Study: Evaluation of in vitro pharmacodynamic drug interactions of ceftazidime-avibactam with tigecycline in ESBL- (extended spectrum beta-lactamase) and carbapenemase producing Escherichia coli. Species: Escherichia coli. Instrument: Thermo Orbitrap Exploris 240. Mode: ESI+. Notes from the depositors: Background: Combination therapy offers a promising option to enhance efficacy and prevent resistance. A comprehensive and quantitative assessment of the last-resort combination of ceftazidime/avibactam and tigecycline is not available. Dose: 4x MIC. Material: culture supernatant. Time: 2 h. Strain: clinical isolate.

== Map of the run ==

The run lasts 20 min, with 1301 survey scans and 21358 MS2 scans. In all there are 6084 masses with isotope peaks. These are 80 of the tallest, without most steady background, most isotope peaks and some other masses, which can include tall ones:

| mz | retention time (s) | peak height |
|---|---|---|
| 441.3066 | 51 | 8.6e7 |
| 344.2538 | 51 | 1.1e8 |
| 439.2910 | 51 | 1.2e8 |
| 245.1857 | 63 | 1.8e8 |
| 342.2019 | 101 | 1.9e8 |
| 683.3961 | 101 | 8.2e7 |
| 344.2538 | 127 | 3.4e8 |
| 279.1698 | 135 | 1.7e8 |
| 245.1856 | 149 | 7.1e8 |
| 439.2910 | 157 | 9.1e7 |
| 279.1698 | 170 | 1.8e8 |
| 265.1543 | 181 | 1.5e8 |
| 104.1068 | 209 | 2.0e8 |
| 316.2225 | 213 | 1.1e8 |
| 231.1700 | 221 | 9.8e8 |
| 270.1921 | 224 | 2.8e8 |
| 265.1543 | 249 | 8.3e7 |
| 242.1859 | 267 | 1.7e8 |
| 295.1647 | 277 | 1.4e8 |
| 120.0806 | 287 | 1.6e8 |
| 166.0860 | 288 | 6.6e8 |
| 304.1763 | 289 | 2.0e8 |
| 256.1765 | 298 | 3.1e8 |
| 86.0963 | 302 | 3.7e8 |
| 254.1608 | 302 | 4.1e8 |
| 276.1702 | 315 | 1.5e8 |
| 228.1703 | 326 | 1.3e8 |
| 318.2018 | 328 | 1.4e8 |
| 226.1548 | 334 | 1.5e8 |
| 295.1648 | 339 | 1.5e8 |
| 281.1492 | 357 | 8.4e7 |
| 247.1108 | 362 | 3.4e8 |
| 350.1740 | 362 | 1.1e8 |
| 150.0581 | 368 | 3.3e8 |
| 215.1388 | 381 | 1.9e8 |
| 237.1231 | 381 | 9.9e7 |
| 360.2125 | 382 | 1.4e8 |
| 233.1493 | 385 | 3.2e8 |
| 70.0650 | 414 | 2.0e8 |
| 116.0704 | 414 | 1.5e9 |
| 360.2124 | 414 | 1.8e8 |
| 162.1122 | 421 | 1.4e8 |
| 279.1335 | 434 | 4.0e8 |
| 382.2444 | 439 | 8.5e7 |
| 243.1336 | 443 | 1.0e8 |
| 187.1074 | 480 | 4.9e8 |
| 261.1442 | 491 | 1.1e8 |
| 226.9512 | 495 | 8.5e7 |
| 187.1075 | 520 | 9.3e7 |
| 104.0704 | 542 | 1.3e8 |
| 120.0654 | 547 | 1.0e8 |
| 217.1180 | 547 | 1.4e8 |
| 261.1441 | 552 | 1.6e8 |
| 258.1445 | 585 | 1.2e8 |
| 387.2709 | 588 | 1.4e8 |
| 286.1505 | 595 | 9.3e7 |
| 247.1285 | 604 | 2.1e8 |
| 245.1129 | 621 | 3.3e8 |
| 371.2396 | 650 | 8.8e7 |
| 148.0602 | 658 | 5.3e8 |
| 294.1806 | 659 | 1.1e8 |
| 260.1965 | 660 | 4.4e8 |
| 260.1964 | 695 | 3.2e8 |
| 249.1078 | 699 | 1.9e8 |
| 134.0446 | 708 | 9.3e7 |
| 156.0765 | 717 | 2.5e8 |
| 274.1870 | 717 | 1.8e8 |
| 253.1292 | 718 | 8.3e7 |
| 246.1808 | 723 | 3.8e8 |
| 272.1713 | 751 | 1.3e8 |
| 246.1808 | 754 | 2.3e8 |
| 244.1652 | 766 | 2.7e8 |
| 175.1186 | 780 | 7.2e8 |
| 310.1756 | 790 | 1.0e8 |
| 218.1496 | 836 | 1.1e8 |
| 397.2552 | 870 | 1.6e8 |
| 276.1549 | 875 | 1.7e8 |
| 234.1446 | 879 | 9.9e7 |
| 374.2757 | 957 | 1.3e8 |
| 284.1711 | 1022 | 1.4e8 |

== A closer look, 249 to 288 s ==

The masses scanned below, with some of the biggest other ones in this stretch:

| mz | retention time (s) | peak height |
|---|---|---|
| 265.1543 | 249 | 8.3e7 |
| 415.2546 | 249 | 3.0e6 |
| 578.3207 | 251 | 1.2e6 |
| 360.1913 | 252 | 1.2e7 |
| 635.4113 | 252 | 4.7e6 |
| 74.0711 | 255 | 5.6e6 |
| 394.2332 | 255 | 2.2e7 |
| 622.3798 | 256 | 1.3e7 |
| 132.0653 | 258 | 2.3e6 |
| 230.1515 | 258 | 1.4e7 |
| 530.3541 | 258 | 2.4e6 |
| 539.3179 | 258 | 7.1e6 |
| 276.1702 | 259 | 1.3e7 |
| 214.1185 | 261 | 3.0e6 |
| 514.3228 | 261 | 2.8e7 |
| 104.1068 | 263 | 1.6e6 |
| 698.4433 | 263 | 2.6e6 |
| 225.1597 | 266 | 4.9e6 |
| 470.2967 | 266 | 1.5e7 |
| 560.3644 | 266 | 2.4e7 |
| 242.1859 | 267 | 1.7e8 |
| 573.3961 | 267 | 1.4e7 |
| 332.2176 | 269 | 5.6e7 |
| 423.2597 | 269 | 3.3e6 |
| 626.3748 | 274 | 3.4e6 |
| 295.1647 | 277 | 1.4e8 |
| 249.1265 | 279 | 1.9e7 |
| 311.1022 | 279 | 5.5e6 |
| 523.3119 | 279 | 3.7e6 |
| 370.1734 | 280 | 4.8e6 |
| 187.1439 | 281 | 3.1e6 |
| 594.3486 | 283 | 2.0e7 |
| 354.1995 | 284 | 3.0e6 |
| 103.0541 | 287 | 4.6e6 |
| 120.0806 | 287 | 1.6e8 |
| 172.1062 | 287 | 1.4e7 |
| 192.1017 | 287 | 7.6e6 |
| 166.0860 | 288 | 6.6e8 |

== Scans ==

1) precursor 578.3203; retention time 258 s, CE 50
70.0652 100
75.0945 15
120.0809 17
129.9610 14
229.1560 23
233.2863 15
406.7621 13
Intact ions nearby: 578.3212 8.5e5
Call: By mass alone: 120.0809 C8H10N+, 70.0652 C4H8N+. Commonly read as 120.0809 (phenylalanine immonium), 70.0652 (proline immonium), though other structures fit.

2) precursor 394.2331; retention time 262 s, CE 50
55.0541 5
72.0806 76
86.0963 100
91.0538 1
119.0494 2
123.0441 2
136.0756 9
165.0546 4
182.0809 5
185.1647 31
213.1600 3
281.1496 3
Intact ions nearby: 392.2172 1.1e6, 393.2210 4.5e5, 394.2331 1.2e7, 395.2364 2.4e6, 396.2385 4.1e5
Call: Assigned ions: 185.1647 C10H21N2O+, 136.0756 C8H10NO+, 86.0963 C5H12N+, 72.0806 C4H10N+. Tentatively Leu-Val-Tyr, CC(C)CC(N)C(=O)NC(C(=O)NC(Cc1ccc(O)cc1)C(=O)O)C(C)C or a related isomer (C20H31N3O5, [M+H]+). (p = 0.53).
Structure candidates for C20H31N3O5 [M+H]+, most likely first: 0.41 Leu-Val-Tyr, CC(C)CC(N)C(=O)NC(C(=O)NC(Cc1ccc(O)cc1)C(=O)O)C(C)C | 0.12 Ile-Val-Tyr, CCC(C)C(N)C(=O)NC(C(=O)NC(Cc1ccc(O)cc1)C(=O)O)C(C)C | 0.47 something else

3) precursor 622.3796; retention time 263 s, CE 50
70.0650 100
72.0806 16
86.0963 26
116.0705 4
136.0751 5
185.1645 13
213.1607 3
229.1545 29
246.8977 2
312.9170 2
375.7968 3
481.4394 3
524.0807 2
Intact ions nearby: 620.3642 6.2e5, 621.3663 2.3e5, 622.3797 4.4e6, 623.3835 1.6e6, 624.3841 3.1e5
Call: By mass alone: 136.0751 C8H10NO+, 86.0963 C5H12N+, 72.0806 C4H10N+, 70.0650 C4H8N+. Commonly read as 86.0963 (leucine or isoleucine immonium), 70.0650 (proline immonium), though other structures fit.

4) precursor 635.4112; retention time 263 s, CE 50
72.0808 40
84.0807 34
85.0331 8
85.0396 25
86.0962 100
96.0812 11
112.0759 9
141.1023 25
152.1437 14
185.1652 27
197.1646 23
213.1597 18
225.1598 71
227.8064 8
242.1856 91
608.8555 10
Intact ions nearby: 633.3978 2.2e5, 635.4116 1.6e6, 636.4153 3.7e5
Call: Tentative composition C32H55N6O7+. (p = 0.56)

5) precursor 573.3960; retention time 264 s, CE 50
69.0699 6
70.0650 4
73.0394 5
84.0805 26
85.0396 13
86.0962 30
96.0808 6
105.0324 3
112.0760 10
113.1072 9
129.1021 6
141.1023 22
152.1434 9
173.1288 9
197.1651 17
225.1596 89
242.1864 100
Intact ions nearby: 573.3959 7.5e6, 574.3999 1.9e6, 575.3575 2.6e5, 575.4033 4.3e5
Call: Candidate ion formulas, none certain: C27H53N6O7+ 0.53. The first would be C27H52N6O7 as [M+H]+. Assuming C27H53N6O7+: assigned ions: 242.1864 C12H24N3O2+, 225.1596 C12H21N2O2+, 86.0962 C5H12N+, 84.0805 C5H10N+.

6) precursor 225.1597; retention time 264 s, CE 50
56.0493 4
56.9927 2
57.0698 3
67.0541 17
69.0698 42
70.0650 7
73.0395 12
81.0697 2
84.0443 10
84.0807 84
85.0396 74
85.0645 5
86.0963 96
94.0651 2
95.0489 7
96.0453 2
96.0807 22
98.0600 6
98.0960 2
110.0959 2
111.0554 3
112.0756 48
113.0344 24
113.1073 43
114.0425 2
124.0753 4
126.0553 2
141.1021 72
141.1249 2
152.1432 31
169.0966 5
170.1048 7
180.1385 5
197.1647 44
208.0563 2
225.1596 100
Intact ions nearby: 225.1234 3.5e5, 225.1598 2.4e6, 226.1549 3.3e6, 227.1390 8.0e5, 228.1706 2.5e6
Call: Precursor loses CO to 197.1647. Peaks explained: 86.0963 C5H12N+, 84.0807 C5H10N+. Ion C12H21N2O2+, likely [M+H]+ of C12H20N2O2; structure open. (p = 0.80)

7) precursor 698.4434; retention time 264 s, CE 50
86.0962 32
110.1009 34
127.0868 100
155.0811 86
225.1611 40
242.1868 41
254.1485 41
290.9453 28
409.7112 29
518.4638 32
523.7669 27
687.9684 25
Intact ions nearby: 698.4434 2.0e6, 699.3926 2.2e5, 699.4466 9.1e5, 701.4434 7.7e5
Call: By mass alone: 155.0811 C7H11N2O2+, 127.0868 C6H11N2O+, 86.0962 C5H12N+. Commonly read as 86.0962 (leucine or isoleucine immonium), though other structures fit.

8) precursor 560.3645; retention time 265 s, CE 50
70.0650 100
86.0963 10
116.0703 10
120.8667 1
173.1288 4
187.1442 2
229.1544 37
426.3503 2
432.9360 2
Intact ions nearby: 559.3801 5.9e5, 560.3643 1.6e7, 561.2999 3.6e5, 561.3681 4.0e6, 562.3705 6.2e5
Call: By mass alone: 116.0703 C5H10NO2+, 86.0963 C5H12N+, 70.0650 C4H8N+. Commonly read as 70.0650 (proline immonium), though other structures fit.

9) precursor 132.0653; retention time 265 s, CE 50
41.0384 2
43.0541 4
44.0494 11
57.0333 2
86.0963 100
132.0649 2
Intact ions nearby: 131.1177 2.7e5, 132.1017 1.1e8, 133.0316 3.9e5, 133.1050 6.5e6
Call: Tentative composition C5H10NO3+. Some main peaks are unassigned, so the spectrum may be mixed. The spectrum may be mixed.

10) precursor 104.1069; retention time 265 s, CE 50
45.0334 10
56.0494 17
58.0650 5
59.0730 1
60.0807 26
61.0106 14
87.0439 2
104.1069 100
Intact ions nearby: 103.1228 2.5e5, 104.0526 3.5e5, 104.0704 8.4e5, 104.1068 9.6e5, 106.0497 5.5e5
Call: Precursor loses C3H9N to 45.0334. [M]+ of C5H14NO, probably Choline, C[N+](C)(C)CCO. (p = 0.89) Likely class: Organonitrogen compounds. The spectrum may be mixed.
Structure candidates for C5H14NO [M]+, most likely first: 0.89 Choline, C[N+](C)(C)CCO | 0.11 something else

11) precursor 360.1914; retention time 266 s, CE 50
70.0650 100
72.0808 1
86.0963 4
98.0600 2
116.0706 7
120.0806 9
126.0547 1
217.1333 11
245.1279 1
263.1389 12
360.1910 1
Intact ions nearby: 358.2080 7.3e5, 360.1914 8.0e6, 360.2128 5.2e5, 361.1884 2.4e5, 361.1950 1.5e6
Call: Peaks explained: 263.1389 C14H19N2O3+, 217.1333 C13H17N2O+, 70.0650 C4H8N+. [M+H]+ of C19H25N3O4; probably Pro-Pro-Phe, O=C(O)C(Cc1ccccc1)NC(=O)C1CCCN1C(=O)C1CCCN1 or a near isomer. (p = 0.73) Likely class: Polypeptides.

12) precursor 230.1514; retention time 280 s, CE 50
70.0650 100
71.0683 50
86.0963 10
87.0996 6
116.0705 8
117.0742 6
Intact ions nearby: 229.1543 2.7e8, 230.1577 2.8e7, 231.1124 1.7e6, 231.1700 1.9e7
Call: By mass alone: 116.0705 C5H10NO2+, 86.0963 C5H12N+, 70.0650 C4H8N+. Commonly read as 70.0650 (proline immonium), though other structures fit. The spectrum may be mixed.

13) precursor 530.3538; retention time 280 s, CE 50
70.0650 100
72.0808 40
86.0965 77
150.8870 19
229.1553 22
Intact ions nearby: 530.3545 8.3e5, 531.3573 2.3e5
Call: By mass alone: 86.0965 C5H12N+, 72.0808 C4H10N+, 70.0650 C4H8N+. Commonly read as 86.0965 (leucine or isoleucine immonium), 70.0650 (proline immonium), though other structures fit.

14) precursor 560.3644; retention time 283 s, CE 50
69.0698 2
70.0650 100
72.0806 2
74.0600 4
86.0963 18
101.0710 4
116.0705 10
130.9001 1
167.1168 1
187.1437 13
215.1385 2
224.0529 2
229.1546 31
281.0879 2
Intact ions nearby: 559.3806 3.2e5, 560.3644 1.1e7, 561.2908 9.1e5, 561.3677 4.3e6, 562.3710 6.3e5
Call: Tentative composition C26H50N5O8+. This ion alone may not settle the call. (p = 0.68)

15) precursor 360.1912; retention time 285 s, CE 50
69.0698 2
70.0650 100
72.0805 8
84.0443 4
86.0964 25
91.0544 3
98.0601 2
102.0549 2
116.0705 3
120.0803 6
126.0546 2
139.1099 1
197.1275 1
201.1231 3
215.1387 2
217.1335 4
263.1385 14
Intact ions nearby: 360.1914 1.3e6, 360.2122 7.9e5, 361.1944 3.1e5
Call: Fragments: 263.1385 C14H19N2O3+, 86.0964 C5H12N+, 70.0650 C4H8N+. [M+H]+ of C19H25N3O4; probably Pro-Pro-Phe, O=C(O)C(Cc1ccccc1)NC(=O)C1CCCN1C(=O)C1CCCN1 or a near isomer. (p = 0.73)

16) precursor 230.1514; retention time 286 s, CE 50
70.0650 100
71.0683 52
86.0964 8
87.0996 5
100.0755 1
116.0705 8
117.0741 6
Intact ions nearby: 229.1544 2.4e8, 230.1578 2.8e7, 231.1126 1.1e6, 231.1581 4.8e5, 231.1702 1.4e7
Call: By mass alone: 116.0705 C5H10NO2+, 86.0964 C5H12N+, 70.0650 C4H8N+. Commonly read as 70.0650 (proline immonium), though other structures fit. The spectrum may be mixed.

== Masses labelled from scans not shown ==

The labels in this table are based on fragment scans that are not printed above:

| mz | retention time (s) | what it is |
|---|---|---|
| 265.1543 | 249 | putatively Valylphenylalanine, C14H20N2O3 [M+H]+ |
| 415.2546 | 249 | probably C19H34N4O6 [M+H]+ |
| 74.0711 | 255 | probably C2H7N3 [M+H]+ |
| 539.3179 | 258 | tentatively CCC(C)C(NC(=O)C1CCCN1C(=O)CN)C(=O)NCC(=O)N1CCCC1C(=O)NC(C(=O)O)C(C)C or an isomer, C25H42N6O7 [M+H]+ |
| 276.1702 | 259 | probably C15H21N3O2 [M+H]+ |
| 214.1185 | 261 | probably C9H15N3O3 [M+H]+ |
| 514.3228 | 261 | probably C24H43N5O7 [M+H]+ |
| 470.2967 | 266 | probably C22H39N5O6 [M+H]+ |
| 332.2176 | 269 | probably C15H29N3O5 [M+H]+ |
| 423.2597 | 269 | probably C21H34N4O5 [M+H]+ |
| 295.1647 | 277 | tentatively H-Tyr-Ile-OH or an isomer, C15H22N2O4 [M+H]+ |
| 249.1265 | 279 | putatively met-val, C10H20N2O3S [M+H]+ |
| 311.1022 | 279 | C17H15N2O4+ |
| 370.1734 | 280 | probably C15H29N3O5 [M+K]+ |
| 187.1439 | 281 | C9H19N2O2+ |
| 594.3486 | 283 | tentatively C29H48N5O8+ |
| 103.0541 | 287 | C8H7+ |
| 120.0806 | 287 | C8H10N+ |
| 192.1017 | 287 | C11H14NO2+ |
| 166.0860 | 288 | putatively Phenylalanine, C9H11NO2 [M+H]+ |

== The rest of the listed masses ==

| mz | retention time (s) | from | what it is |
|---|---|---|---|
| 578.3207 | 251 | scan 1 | not assigned |
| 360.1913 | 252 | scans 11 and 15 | likely Pro-Pro-Phe or an isomer, C19H25N3O4 [M+H]+ |
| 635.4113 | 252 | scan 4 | tentatively C32H55N6O7+ |
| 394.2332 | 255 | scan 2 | tentatively Leu-Val-Tyr or an isomer, C20H31N3O5 [M+H]+ |
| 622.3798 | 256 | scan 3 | not assigned |
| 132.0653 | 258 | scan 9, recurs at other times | tentatively C5H10NO3+ (the spectrum may be mixed) (perhaps background, or a peak's tail) |
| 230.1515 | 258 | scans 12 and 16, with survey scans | probably an isotope peak of 229.1543 |
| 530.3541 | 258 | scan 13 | not assigned |
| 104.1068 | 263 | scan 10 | likely Choline, C5H14NO [M]+ (the spectrum may be mixed) |
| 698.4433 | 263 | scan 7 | not assigned |
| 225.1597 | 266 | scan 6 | probably C12H20N2O2 [M+H]+ |
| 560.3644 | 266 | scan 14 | tentatively C26H50N5O8+ |
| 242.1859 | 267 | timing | probably [M+NH4]+ of the molecule that gives 225.1597 (C12H20N2O2) |
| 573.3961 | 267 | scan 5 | not assigned |
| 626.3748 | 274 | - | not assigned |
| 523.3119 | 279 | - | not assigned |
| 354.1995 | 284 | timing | probably [M+Na]+ of the molecule that gives 370.1734 (C15H29N3O5) |
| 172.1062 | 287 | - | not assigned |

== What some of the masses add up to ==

- At 266 s, 2 masses probably come from one molecule, C12H20N2O2: 225.1597 [M+H]+ and 242.1859 [M+NH4]+.
- At 280 s, 2 masses probably come from one molecule, C15H29N3O5: 370.1734 [M+K]+ and 354.1995 [M+Na]+.